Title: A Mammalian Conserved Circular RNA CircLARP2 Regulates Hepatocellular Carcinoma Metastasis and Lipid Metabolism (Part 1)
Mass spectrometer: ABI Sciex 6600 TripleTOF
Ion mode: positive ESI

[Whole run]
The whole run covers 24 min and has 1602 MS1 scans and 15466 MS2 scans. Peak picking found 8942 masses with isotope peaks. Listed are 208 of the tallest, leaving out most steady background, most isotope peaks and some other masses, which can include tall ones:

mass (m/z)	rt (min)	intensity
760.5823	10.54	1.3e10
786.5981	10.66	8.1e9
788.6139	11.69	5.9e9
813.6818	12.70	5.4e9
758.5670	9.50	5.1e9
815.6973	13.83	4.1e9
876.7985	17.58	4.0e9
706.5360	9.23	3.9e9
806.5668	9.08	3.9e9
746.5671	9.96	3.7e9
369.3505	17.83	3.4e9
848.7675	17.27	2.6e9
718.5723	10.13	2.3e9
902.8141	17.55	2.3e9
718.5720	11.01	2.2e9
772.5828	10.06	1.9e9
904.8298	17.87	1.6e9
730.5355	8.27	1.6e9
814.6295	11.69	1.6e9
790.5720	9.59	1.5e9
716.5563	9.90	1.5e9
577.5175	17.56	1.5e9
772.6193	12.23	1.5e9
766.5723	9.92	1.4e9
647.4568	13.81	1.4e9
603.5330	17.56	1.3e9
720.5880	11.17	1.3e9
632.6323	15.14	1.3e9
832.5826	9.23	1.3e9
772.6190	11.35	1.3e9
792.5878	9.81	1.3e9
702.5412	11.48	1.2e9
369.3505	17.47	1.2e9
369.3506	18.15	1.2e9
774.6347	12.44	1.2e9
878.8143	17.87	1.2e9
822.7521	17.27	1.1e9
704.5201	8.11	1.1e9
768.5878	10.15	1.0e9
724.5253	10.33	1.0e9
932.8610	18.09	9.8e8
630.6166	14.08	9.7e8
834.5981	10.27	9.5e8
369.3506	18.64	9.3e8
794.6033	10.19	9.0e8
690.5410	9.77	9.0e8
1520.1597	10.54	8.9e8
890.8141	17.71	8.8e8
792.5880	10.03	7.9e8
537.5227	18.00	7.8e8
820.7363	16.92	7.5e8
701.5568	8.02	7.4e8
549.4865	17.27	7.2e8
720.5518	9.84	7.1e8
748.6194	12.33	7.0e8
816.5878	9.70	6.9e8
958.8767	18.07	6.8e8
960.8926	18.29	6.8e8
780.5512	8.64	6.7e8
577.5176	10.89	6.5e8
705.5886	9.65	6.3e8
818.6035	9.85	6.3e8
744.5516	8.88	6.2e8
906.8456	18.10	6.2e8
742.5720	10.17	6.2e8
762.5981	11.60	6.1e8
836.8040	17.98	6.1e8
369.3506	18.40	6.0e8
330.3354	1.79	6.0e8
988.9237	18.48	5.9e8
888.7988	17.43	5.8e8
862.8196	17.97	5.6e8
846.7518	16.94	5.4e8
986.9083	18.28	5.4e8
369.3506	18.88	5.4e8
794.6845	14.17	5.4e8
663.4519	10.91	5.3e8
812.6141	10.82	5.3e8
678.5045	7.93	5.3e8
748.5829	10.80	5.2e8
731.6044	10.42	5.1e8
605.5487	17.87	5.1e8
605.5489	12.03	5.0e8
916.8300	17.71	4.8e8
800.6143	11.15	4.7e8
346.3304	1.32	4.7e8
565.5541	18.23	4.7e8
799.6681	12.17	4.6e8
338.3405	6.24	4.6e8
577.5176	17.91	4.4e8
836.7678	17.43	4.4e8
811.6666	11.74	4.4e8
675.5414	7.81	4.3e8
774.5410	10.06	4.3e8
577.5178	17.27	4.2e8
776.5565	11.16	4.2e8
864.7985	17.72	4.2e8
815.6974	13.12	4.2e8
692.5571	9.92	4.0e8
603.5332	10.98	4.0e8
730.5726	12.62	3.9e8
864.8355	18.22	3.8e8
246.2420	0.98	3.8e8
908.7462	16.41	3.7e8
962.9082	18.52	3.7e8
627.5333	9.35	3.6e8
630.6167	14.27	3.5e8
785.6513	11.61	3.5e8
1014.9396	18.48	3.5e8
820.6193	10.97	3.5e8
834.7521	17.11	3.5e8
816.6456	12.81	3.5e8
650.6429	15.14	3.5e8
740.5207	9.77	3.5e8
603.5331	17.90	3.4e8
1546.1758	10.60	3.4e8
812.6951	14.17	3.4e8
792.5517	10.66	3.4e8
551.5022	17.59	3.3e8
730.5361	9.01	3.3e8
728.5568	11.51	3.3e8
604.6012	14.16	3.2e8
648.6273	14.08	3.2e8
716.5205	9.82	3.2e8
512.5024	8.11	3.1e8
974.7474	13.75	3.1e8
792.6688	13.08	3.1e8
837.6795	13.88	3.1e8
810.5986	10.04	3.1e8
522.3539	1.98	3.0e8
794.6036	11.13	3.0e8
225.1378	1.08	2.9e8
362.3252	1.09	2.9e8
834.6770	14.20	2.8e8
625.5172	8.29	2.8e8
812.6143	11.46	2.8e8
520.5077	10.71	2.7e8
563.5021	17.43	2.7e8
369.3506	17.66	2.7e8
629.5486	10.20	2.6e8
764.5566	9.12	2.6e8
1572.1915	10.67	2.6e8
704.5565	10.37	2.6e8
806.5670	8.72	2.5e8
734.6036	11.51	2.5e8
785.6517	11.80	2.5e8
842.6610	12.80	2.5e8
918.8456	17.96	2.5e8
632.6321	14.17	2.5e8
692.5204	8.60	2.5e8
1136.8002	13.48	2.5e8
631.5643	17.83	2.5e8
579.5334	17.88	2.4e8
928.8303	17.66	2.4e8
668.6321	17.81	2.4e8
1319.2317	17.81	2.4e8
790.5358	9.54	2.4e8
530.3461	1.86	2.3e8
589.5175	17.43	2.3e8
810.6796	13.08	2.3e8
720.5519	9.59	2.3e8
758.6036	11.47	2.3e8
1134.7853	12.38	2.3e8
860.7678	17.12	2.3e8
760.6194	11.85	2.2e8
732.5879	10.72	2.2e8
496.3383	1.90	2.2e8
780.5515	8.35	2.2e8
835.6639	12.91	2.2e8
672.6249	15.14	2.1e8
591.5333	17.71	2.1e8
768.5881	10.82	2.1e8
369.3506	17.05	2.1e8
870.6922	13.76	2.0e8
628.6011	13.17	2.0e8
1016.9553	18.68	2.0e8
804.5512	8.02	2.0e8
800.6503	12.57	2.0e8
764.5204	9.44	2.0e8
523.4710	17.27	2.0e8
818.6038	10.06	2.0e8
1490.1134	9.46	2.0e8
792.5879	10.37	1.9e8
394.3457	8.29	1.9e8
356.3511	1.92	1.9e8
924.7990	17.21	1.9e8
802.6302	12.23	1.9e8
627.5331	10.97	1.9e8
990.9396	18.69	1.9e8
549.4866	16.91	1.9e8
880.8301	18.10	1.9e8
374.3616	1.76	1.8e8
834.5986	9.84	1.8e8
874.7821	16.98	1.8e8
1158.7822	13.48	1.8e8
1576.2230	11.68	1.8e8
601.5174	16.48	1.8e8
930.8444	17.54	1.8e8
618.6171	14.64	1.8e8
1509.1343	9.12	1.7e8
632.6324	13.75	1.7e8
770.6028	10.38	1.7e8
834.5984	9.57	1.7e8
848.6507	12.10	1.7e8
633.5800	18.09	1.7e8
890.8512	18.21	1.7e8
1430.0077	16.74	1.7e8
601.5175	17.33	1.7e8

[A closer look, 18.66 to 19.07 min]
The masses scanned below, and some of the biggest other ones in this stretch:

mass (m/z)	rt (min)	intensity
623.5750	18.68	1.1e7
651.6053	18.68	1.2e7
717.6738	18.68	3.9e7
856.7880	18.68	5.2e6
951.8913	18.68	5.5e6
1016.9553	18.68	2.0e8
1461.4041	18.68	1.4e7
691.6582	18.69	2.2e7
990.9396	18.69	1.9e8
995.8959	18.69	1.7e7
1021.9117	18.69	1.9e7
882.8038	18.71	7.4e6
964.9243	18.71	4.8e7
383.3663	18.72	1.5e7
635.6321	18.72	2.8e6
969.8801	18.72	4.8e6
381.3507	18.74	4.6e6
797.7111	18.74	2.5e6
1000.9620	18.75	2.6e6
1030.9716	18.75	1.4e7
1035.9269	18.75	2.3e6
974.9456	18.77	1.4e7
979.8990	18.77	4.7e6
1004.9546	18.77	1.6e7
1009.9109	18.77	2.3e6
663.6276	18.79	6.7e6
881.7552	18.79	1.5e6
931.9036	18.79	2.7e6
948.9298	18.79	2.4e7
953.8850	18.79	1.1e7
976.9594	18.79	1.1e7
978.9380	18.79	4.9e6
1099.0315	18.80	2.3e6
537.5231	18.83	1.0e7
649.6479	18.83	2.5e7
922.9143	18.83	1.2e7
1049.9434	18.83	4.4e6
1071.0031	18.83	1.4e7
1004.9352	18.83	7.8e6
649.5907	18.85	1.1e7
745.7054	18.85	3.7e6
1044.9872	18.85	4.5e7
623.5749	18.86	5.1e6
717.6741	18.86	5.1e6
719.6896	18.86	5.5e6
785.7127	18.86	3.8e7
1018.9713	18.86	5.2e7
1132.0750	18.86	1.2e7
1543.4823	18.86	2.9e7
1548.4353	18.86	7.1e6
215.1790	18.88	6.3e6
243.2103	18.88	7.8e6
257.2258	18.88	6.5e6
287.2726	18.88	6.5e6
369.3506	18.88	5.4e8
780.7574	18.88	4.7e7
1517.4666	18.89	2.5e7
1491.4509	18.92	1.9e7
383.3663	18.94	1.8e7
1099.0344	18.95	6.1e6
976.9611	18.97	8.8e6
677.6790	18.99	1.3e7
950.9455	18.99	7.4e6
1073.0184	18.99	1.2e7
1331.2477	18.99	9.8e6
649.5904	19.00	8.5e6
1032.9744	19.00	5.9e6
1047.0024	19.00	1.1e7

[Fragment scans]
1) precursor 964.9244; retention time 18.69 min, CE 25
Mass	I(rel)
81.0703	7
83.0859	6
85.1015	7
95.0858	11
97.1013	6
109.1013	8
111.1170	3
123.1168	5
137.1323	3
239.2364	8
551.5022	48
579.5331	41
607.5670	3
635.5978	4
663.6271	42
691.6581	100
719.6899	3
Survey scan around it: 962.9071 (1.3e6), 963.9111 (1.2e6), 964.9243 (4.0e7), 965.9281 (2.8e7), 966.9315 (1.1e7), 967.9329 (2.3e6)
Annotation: Lipid: TG 58:0 (C61H118O6, [M+NH4]+).
Annotated peaks:
  81.0703 C6H9+
  83.0859 C6H11+
  85.1015 C6H13+
  95.0858 C7H11+
  97.1013 C7H13+
  109.1013 C8H13+
  123.1168 C9H15+
  239.2364 C16H31O+
  551.5022 C35H67O4+
  579.5331 C37H71O4+
  663.6271 C43H83O4+
  691.6581 C45H87O4+

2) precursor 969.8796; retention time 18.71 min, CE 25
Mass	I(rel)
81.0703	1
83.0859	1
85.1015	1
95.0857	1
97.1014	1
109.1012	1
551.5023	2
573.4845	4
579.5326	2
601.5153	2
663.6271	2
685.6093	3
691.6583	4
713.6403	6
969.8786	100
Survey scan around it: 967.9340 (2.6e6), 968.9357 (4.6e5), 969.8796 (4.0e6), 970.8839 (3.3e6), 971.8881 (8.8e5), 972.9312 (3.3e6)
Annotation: Elutes with scan 1, and together they fit one molecule, C61H118O6, as [M+NH4]+ there and [M+Na]+ here. The ion is then C61H118NaO6+.
Annotated peaks:
  81.0703 C6H9+
  83.0859 C6H11+
  85.1015 C6H13+
  95.0857 C7H11+
  97.1014 C7H13+
  109.1012 C8H13+
  573.4845 C35H66NaO4+
  579.5326 C35H72NaO4+
  601.5153 C37H70NaO4+
  685.6093 C43H82NaO4+
  713.6403 C45H86NaO4+
  969.8786 C61H118NaO6+ precursor

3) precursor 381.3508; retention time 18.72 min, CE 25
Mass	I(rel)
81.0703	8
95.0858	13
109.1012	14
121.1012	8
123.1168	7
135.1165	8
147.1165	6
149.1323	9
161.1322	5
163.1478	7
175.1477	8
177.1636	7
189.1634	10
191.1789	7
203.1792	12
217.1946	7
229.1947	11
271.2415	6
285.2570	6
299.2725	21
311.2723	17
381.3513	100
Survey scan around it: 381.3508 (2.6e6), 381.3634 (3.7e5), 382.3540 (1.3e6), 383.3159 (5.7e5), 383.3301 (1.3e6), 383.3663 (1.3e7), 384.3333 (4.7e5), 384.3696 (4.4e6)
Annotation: Ion formula C28H45+; adduct and structure open. (p = 0.98).
Annotated peaks:
  81.0703 C6H9+
  95.0858 C7H11+
  109.1012 C8H13+
  121.1012 C9H13+
  123.1168 C9H15+
  135.1165 C10H15+
  147.1165 C11H15+
  149.1323 C11H17+
  161.1322 C12H17+
  163.1478 C12H19+
  175.1477 C13H19+
  177.1636 C13H21+
  189.1634 C14H21+
  191.1789 C14H23+
  203.1792 C15H23+
  217.1946 C16H25+
  229.1947 C17H25+
  271.2415 C20H31+
  285.2570 C21H33+
  299.2725 C22H35+
  381.3513 C28H45+ precursor

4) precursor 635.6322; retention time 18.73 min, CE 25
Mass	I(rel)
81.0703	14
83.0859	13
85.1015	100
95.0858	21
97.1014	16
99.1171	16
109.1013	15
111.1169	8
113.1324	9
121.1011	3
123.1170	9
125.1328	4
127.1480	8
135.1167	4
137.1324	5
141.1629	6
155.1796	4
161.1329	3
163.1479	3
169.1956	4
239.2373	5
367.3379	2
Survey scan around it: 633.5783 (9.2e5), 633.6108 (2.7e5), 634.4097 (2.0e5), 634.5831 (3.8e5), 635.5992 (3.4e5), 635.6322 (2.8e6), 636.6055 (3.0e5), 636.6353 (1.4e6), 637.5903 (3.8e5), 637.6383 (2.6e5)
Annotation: Ion C42H83O3+; neutral C42H82O3, RDBE 2; structure open.
Annotated peaks:
  81.0703 C6H9+
  83.0859 C6H11+
  85.1015 C6H13+
  95.0858 C7H11+
  97.1014 C7H13+
  99.1171 C7H15+
  109.1013 C8H13+
  111.1169 C8H15+
  113.1324 C8H17+
  123.1170 C9H15+
  127.1480 C9H19+
  137.1324 C10H17+
  141.1629 C10H21+
  155.1796 C11H23+
  239.2373 C16H31O+

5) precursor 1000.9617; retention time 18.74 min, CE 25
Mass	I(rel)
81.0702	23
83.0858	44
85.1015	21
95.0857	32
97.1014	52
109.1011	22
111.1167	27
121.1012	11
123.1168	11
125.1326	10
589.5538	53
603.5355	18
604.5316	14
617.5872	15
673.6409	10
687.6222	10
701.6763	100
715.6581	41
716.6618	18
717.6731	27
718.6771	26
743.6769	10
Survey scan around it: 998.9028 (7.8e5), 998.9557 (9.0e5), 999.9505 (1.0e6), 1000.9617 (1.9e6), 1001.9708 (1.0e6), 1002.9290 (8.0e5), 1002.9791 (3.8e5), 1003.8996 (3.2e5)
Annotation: By mass alone: 125.1326 C9H17+, 123.1168 C9H15+, 121.1012 C9H13+, 111.1167 C8H15+, 109.1011 C8H13+, 97.1014 C7H13+, 95.0857 C7H11+, 85.1015 C6H13+, 83.0858 C6H11+, 81.0702 C6H9+.

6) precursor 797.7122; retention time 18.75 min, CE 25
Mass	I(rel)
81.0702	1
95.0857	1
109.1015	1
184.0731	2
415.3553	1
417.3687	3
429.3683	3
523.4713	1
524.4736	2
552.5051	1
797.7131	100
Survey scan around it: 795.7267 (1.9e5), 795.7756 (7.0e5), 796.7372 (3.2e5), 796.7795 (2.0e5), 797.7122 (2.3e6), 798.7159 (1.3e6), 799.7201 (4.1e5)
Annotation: By mass alone: 109.1015 C8H13+, 95.0857 C7H11+, 81.0702 C6H9+.

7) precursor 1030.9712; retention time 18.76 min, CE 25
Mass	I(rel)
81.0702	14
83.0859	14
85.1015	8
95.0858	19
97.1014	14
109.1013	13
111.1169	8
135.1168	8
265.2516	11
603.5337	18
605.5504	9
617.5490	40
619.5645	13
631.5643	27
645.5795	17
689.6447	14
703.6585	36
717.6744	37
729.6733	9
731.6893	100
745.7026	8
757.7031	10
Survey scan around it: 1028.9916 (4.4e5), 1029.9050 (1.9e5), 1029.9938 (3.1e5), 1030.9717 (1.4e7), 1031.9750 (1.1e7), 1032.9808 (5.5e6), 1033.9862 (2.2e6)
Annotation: Likely formula C66H124O6 ([M+NH4]+, ion C66H128NO6+). (p = 0.98).
Annotated peaks:
  81.0702 C6H9+
  83.0859 C6H11+
  85.1015 C6H13+
  95.0858 C7H11+
  97.1014 C7H13+
  109.1013 C8H13+
  111.1169 C8H15+
  135.1168 C10H15+
  603.5337 C39H71O4+
  605.5504 C39H73O4+
  617.5490 C40H73O4+
  619.5645 C40H75O4+
  631.5643 C41H75O4+
  689.6447 C45H85O4+
  703.6585 C46H87O4+
  717.6744 C47H89O4+
  731.6893 C48H91O4+

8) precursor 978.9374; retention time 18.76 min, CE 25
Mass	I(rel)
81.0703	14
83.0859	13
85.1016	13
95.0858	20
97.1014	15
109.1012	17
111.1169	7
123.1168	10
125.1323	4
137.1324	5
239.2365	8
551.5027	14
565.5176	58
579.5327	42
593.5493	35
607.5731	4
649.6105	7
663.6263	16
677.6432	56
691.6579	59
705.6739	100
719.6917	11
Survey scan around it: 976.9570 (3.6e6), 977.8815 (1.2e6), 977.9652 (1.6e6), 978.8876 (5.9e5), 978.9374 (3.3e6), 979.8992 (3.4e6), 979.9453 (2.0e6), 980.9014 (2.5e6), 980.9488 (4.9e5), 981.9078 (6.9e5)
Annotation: Lipid: TG 59:0 (C62H120O6, [M+NH4]+).
Annotated peaks:
  81.0703 C6H9+
  83.0859 C6H11+
  85.1016 C6H13+
  95.0858 C7H11+
  97.1014 C7H13+
  109.1012 C8H13+
  111.1169 C8H15+
  123.1168 C9H15+
  125.1323 C9H17+
  137.1324 C10H17+
  239.2365 C16H31O+
  551.5027 C35H67O4+
  565.5176 C36H69O4+
  593.5493 C38H73O4+
  677.6432 C44H85O4+
  691.6579 C45H87O4+
  705.6739 C46H89O4+
  719.6917 C47H91O4+

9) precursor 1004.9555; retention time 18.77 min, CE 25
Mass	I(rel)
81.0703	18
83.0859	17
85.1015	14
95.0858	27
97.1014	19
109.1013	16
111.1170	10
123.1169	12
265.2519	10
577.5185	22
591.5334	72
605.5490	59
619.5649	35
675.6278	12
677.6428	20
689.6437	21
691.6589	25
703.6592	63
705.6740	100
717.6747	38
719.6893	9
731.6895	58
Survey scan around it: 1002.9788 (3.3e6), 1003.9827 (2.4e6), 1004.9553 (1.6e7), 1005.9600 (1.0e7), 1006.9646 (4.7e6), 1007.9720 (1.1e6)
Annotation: Level 3: TG 61:1 | C64H122O6 | [M+NH4]+.
Annotated peaks:
  81.0703 C6H9+
  83.0859 C6H11+
  85.1015 C6H13+
  95.0858 C7H11+
  97.1014 C7H13+
  109.1013 C8H13+
  111.1170 C8H15+
  123.1169 C9H15+
  265.2519 C18H33O+
  577.5185 C37H69O4+
  591.5334 C38H71O4+
  605.5490 C39H73O4+
  619.5649 C40H75O4+
  675.6278 C44H83O4+
  677.6428 C44H85O4+
  689.6437 C45H85O4+
  691.6589 C45H87O4+
  703.6592 C46H87O4+
  705.6740 C46H89O4+
  717.6747 C47H89O4+
  719.6893 C47H91O4+
  731.6895 C48H91O4+

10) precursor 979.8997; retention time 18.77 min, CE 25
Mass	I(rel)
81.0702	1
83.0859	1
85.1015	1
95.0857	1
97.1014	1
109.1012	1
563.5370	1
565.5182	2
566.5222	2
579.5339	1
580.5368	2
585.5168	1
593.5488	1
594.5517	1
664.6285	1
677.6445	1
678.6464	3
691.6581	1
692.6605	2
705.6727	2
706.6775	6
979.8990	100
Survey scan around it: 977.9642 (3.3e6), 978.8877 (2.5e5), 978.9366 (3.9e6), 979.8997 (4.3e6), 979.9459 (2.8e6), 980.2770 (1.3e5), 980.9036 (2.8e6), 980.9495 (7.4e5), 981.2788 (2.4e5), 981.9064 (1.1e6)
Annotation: Best ion formula, uncertain: C63H120NaO5+. This ion alone may not settle the call.

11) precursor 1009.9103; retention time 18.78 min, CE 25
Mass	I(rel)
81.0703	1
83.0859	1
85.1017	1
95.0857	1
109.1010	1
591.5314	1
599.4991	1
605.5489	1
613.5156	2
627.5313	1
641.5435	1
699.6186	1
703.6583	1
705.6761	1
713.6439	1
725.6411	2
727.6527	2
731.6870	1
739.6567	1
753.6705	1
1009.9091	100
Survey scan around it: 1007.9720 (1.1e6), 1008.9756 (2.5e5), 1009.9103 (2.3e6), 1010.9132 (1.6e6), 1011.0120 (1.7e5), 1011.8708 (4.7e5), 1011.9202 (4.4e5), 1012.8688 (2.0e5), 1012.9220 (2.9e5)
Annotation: Appears at about the same time as scan 9, and together they fit one molecule, C64H122O6, as [M+NH4]+ there and [M+Na]+ here. So this ion is probably C64H122NaO6+.
Annotated peaks:
  81.0703 C6H9+
  83.0859 C6H11+
  85.1017 C6H13+
  95.0857 C7H11+
  109.1010 C8H13+
  591.5314 C36H72NaO4+
  613.5156 C38H70NaO4+
  627.5313 C39H72NaO4+
  705.6761 C46H89O4+
  725.6411 C46H86NaO4+
  731.6870 C46H92NaO4+
  739.6567 C47H88NaO4+
  1009.9091 C64H122NaO6+ precursor

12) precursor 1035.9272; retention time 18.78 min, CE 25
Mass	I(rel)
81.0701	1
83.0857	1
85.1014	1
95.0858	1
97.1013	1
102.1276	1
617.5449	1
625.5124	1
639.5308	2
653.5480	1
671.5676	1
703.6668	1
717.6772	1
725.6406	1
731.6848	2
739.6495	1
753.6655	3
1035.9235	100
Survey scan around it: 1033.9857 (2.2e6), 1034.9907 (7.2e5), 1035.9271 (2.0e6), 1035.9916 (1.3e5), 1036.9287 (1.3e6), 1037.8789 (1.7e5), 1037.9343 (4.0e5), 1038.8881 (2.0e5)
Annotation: Comes out with scan 7, and the two masses fit one molecule, C66H124O6, as [M+NH4]+ there and [M+Na]+ here. That would make the ion C66H124NaO6+.

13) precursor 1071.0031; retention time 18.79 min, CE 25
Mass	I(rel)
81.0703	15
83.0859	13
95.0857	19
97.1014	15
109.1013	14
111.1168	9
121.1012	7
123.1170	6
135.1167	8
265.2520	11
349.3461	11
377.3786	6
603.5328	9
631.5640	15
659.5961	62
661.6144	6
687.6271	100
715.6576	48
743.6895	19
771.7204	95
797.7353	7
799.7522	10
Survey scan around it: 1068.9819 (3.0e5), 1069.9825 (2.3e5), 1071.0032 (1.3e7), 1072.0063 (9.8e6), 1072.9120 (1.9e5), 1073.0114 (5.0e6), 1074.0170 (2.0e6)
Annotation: Likely formula C69H128O6 ([M+NH4]+, ion C69H132NO6+). (p = 0.98).
Annotated peaks:
  81.0703 C6H9+
  83.0859 C6H11+
  95.0857 C7H11+
  97.1014 C7H13+
  109.1013 C8H13+
  111.1168 C8H15+
  121.1012 C9H13+
  123.1170 C9H15+
  135.1167 C10H15+
  265.2520 C18H33O+
  349.3461 C24H45O+
  377.3786 C26H49O+
  659.5961 C43H79O4+
  661.6144 C43H81O4+
  687.6271 C45H83O4+
  743.6895 C49H91O4+
  771.7204 C51H95O4+
  799.7522 C53H99O4+

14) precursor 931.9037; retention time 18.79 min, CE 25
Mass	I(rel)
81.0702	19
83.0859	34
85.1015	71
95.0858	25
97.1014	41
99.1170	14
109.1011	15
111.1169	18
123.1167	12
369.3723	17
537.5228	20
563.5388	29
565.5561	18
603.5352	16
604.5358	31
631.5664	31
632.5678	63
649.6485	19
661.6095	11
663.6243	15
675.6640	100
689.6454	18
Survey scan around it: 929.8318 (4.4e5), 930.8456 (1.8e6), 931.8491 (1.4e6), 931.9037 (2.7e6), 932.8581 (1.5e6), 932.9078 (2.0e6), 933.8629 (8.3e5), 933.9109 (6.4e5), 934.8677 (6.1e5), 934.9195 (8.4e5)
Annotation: Best ion formula, uncertain: C61H119O5+. (p = 0.51).
Annotated peaks:
  81.0702 C6H9+
  83.0859 C6H11+
  85.1015 C6H13+
  95.0858 C7H11+
  97.1014 C7H13+
  99.1170 C7H15+
  109.1011 C8H13+
  111.1169 C8H15+
  123.1167 C9H15+
  369.3723 C24H49O2+
  537.5228 C35H69O3+
  563.5388 C37H71O3+
  565.5561 C37H73O3+
  649.6485 C43H85O3+
  675.6640 C45H87O3+
  689.6454 C45H85O4+

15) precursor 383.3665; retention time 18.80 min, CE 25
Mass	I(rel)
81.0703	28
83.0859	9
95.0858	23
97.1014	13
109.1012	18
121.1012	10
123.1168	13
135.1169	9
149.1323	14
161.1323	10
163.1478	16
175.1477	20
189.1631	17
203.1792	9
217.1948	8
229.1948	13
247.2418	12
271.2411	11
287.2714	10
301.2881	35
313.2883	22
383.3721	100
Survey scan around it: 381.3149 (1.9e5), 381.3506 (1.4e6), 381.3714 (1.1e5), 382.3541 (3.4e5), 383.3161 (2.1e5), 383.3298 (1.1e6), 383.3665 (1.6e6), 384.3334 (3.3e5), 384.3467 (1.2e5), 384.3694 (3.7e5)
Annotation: Ion formula C28H47+; adduct and structure open. (p = 0.95).
Annotated peaks:
  81.0703 C6H9+
  83.0859 C6H11+
  95.0858 C7H11+
  97.1014 C7H13+
  109.1012 C8H13+
  121.1012 C9H13+
  123.1168 C9H15+
  135.1169 C10H15+
  149.1323 C11H17+
  161.1323 C12H17+
  163.1478 C12H19+
  175.1477 C13H19+
  189.1631 C14H21+
  203.1792 C15H23+
  217.1948 C16H25+
  229.1948 C17H25+
  247.2418 C18H31+
  271.2411 C20H31+
  313.2883 C23H37+

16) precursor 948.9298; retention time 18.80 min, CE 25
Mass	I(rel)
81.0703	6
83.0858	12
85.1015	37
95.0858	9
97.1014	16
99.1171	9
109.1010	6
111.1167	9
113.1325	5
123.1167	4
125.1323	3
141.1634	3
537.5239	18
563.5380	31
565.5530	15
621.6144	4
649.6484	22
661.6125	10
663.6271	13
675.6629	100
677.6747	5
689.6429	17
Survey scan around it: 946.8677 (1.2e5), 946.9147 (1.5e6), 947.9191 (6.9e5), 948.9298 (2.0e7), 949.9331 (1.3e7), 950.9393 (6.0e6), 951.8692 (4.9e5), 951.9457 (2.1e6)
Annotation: Comes out with scan 14, and together they fit one molecule, C61H118O5, as [M+H]+ there and [M+NH4]+ here. That would make the ion C61H122NO5+.

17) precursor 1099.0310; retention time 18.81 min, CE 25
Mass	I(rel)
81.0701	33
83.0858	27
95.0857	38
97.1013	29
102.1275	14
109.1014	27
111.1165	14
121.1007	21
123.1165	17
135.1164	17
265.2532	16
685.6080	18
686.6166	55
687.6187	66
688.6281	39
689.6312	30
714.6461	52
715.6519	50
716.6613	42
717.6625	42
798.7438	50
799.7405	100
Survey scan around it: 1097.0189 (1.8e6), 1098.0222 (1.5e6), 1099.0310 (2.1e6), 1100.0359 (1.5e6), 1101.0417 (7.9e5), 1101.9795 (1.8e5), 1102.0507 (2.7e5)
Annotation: Best ion formula, uncertain: C71H136NO6+. A better scan would help confirm this. (p = 0.85).
Annotated peaks:
  81.0701 C6H9+
  83.0858 C6H11+
  95.0857 C7H11+
  97.1013 C7H13+
  109.1014 C8H13+
  111.1165 C8H15+
  121.1007 C9H13+
  123.1165 C9H15+
  135.1164 C10H15+
  265.2532 C18H33O+
  689.6312 C44H83NO4+•
  717.6625 C46H87NO4+•
  798.7438 C53H98O4+•
  799.7405 C52H97NO4+•

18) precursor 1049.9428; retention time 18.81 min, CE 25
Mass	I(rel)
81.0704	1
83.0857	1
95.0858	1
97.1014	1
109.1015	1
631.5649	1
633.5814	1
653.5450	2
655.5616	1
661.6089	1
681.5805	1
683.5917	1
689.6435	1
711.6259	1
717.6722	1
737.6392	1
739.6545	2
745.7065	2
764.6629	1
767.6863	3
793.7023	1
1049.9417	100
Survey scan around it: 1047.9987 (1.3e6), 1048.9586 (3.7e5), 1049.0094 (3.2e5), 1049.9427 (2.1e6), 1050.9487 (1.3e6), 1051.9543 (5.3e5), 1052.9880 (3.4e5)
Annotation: Ion formula C67H126NaO6+; adduct and structure open. (p = 0.90). Likely class: Glycerolipids. This ion alone may not settle the call.
Annotated peaks:
  81.0704 C6H9+
  83.0857 C6H11+
  95.0858 C7H11+
  97.1014 C7H13+
  109.1015 C8H13+
  661.6089 C41H82NaO4+
  681.5805 C43H78NaO4+
  711.6259 C45H84NaO4+
  717.6722 C45H90NaO4+
  793.7023 C51H94NaO4+
  1049.9417 C67H126NaO6+ precursor

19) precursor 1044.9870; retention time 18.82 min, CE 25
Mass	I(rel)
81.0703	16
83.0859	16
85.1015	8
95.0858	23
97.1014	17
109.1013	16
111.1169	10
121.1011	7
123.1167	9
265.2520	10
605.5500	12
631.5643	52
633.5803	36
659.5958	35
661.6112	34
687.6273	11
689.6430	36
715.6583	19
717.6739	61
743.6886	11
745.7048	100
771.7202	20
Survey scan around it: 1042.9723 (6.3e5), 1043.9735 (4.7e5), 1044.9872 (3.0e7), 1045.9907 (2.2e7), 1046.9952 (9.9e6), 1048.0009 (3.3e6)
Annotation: Best ion formula, uncertain: C67H130NO6+.
Annotated peaks:
  81.0703 C6H9+
  83.0859 C6H11+
  85.1015 C6H13+
  95.0858 C7H11+
  97.1014 C7H13+
  109.1013 C8H13+
  111.1169 C8H15+
  121.1011 C9H13+
  123.1167 C9H15+
  265.2520 C18H33O+
  605.5500 C39H73O4+
  631.5643 C41H75O4+
  633.5803 C41H77O4+
  659.5958 C43H79O4+
  661.6112 C43H81O4+
  687.6273 C45H83O4+
  689.6430 C45H85O4+
  715.6583 C47H87O4+
  717.6739 C47H89O4+
  745.7048 C49H93O4+

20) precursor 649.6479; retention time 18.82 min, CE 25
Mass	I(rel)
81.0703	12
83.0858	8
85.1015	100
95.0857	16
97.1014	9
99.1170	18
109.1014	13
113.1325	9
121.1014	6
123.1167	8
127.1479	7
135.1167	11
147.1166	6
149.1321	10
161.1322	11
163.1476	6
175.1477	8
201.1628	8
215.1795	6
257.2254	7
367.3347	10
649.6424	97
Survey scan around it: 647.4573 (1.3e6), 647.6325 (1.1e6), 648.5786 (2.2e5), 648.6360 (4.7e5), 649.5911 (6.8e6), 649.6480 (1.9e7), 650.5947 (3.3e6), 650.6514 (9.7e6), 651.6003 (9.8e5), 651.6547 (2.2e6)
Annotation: Ranked ion formulas (unconfirmed): C43H85O3+ 0.90. If right, neutral C43H84O3, [M+H]+. Assuming C43H85O3+: fragments: 215.1795 C16H23+, 175.1477 C13H19+, 163.1476 C12H19+, 161.1322 C12H17+, 149.1321 C11H17+, 147.1166 C11H15+, 135.1167 C10H15+, 127.1479 C9H19+, 123.1167 C9H15+, 121.1014 C9H13+, 113.1325 C8H17+, 109.1014 C8H13+, 99.1170 C7H15+, 97.1014 C7H13+, 95.0857 C7H11+, 85.1015 C6H13+, 83.0858 C6H11+, 81.0703 C6H9+.

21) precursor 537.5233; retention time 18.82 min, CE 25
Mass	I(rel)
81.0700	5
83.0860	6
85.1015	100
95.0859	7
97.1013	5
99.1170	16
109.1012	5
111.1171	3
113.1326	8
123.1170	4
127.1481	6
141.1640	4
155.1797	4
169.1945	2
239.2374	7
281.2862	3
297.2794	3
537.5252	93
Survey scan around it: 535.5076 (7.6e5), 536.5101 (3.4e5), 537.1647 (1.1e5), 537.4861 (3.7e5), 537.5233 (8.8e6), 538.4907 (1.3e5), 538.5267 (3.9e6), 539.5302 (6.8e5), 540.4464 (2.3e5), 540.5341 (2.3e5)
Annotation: Ranked ion formulas (unconfirmed): C35H69O3+ 0.90. If right, neutral C35H68O3, [M+H]+. Assuming C35H69O3+: fragments: 239.2374 C16H31O+, 155.1797 C11H23+, 141.1640 C10H21+, 127.1481 C9H19+, 113.1326 C8H17+, 109.1012 C8H13+, 99.1170 C7H15+, 97.1013 C7H13+, 95.0859 C7H11+, 85.1015 C6H13+, 83.0860 C6H11+, 81.0700 C6H9+.

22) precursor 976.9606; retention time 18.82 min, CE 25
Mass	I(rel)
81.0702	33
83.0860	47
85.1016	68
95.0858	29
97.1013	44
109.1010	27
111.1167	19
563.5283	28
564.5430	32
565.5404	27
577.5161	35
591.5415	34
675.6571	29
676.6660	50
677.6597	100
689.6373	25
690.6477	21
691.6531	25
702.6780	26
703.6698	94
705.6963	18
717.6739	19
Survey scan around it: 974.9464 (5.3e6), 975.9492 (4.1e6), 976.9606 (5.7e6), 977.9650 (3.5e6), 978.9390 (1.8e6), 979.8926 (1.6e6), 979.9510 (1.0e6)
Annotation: Best ion formula, uncertain: C63H126NO5+.

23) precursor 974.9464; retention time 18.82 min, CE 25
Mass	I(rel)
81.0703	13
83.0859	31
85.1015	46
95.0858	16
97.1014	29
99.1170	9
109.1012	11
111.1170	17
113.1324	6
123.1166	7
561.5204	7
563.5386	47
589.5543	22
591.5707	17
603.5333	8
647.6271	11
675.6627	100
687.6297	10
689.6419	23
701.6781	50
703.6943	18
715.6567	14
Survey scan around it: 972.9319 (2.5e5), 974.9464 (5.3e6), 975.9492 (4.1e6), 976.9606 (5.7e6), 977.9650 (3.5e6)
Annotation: Best ion formula, uncertain: C63H124NO5+. (p = 0.77).
Annotated peaks:
  81.0703 C6H9+
  83.0859 C6H11+
  85.1015 C6H13+
  95.0858 C7H11+
  97.1014 C7H13+
  99.1170 C7H15+
  109.1012 C8H13+
  111.1170 C8H15+
  113.1324 C8H17+
  123.1166 C9H15+
  563.5386 C37H71O3+
  589.5543 C39H73O3+
  591.5707 C39H75O3+
  703.6943 C47H91O3+

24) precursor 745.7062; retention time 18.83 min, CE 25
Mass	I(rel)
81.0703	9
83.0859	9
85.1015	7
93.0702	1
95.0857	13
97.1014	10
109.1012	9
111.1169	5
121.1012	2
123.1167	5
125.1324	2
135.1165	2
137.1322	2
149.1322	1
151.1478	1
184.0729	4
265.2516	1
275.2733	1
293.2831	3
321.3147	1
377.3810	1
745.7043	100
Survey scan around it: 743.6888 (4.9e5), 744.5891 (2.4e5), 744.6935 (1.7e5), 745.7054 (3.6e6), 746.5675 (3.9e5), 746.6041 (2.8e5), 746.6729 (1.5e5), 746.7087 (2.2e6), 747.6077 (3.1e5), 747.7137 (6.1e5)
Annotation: Elutes with scan 18, which has this ion among its fragments, so it may be a piece formed before the scan. From this scan alone: Best ion formula, uncertain: C49H93O4+. (p = 0.56).
Annotated peaks:
  81.0703 C6H9+
  83.0859 C6H11+
  85.1015 C6H13+
  93.0702 C7H9+
  95.0857 C7H11+
  97.1014 C7H13+
  109.1012 C8H13+
  111.1169 C8H15+
  121.1012 C9H13+
  123.1167 C9H15+
  125.1324 C9H17+
  135.1165 C10H15+
  137.1322 C10H17+
  149.1322 C11H17+
  151.1478 C11H19+
  275.2733 C20H35+
  293.2831 C20H37O+
  321.3147 C22H41O+
  745.7043 C49H93O4+ precursor

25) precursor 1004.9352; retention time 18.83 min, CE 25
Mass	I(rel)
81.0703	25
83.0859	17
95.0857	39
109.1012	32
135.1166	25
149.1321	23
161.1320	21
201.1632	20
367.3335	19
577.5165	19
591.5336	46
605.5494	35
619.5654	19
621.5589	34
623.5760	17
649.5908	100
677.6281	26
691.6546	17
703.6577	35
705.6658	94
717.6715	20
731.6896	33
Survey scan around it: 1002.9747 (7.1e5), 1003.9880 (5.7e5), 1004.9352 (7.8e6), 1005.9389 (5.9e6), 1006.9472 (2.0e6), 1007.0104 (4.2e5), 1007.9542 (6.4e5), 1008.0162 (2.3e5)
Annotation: By mass alone: 149.1321 C11H17+, 135.1166 C10H15+, 109.1012 C8H13+, 95.0857 C7H11+, 83.0859 C6H11+, 81.0703 C6H9+.

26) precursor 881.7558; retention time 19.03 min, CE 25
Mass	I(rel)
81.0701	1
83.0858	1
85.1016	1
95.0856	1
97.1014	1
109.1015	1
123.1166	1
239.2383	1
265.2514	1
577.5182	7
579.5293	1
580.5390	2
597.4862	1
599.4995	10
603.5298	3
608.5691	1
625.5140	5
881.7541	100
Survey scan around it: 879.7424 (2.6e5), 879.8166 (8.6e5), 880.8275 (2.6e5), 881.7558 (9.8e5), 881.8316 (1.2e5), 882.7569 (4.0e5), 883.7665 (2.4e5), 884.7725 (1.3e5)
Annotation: Likely formula C55H102O6 ([M+Na]+, ion C55H102NaO6+). (p = 0.96).
Annotated peaks:
  81.0701 C6H9+
  83.0858 C6H11+
  85.1016 C6H13+
  95.0856 C7H11+
  97.1014 C7H13+
  109.1015 C8H13+
  123.1166 C9H15+
  597.4862 C37H66NaO4+
  599.4995 C37H68NaO4+
  881.7541 C55H102NaO6+ precursor

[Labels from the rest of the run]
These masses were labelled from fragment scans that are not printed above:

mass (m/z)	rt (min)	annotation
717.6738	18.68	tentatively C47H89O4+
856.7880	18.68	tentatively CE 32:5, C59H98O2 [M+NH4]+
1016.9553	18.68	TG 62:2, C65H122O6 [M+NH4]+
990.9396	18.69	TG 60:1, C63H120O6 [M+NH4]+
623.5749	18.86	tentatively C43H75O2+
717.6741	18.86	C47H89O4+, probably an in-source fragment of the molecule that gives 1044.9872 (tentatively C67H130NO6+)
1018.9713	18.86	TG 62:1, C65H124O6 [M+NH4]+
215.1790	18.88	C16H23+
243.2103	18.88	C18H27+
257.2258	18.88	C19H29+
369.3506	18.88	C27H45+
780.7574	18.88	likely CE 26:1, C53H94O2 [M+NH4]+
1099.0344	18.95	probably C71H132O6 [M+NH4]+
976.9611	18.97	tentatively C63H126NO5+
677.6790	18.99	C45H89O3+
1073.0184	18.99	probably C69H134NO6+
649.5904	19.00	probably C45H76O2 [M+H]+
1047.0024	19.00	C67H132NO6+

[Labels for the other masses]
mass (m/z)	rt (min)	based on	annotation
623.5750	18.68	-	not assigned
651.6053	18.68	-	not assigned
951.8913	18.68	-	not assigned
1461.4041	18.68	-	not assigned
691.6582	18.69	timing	probably an in-source fragment of the molecule that gives 964.9243 (TG 58:0)
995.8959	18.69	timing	probably [M+Na]+ of the molecule that gives 990.9396 (TG 60:1)
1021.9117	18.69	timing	probably [M+Na]+ of the molecule that gives 1016.9553 (TG 62:2)
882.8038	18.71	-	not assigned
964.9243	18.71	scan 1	TG 58:0, C61H118O6 [M+NH4]+
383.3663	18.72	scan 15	C28H47+
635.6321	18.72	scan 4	C42H83O3+
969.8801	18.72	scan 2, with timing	probably [M+Na]+ of the molecule that gives 964.9243 (TG 58:0)
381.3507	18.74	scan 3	C28H45+
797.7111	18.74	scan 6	not assigned
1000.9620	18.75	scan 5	not assigned
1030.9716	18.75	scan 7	probably C66H124O6 [M+NH4]+
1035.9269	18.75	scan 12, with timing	probably [M+Na]+ of the molecule that gives 1030.9716 (C66H124O6)
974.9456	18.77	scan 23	tentatively C63H124NO5+
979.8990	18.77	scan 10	tentatively C63H120NaO5+
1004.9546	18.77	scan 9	TG 61:1, C64H122O6 [M+NH4]+
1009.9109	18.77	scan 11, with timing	probably [M+Na]+ of the molecule that gives 1004.9546 (TG 61:1)
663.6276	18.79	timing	probably an in-source fragment of the molecule that gives 948.9298 (C61H118O5)
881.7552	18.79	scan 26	probably C55H102O6 [M+Na]+
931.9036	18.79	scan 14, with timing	probably [M+H]+ of the molecule that gives 948.9298 (C61H118O5)
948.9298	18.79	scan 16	probably C61H122NO5+, which with 931.9036, 953.8850 and 663.6276 fits [M+NH4]+ of C61H118O5
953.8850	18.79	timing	probably [M+Na]+ of the molecule that gives 948.9298 (C61H118O5)
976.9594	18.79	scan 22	tentatively C63H126NO5+
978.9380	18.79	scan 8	TG 59:0, C62H120O6 [M+NH4]+
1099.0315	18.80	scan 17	tentatively C71H136NO6+
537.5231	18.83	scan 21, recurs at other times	not assigned (perhaps background, or a peak's tail)
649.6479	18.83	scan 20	not assigned
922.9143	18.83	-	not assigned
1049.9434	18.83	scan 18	probably C67H126NaO6+
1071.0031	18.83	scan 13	probably C69H128O6 [M+NH4]+
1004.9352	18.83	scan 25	not assigned
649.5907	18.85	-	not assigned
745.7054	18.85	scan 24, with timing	C49H93O4+, probably an in-source fragment of the molecule that gives 1044.9872 (tentatively C67H130NO6+)
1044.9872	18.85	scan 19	tentatively C67H130NO6+
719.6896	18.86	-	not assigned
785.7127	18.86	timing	probably [M+Na]+ of the molecule that gives 780.7574 (likely CE 26:1)
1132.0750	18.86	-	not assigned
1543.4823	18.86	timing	probably [2M+NH4]+ of the molecule that gives 780.7574 (likely CE 26:1)
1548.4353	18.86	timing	probably [2M+Na]+ of the molecule that gives 780.7574 (likely CE 26:1)
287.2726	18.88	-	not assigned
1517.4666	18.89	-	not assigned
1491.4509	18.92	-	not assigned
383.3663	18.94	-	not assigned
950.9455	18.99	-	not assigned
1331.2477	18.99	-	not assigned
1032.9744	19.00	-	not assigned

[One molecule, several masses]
- At 18.68 min, 2 masses probably come from one molecule, TG 62:2 (C65H122O6): 1016.9553 [M+NH4]+ and 1021.9117 [M+Na]+.
- At 18.69 min, 2 masses probably come from one molecule, TG 60:1 (C63H120O6): 990.9396 [M+NH4]+ and 995.8959 [M+Na]+.
- At 18.71 min, 3 masses probably come from one molecule, TG 58:0 (C61H118O6): 964.9243 [M+NH4]+, 969.8801 [M+Na]+ and 691.6582 fragment.
- At 18.75 min, 2 masses probably come from one molecule, C66H124O6: 1030.9716 [M+NH4]+ and 1035.9269 [M+Na]+.
- At 18.77 min, 2 masses probably come from one molecule, TG 61:1 (C64H122O6): 1004.9546 [M+NH4]+ and 1009.9109 [M+Na]+.
- At 18.79 min, 4 masses probably come from one molecule, C61H118O5: 948.9298 [M+NH4]+, 931.9036 [M+H]+, 953.8850 [M+Na]+ and 663.6276 fragment.
- At 18.88 min, 4 masses probably come from one molecule, likely CE 26:1 (C53H94O2): 780.7574 [M+NH4]+, 785.7127 [M+Na]+, 1548.4353 [2M+Na]+ and 1543.4823 [2M+NH4]+.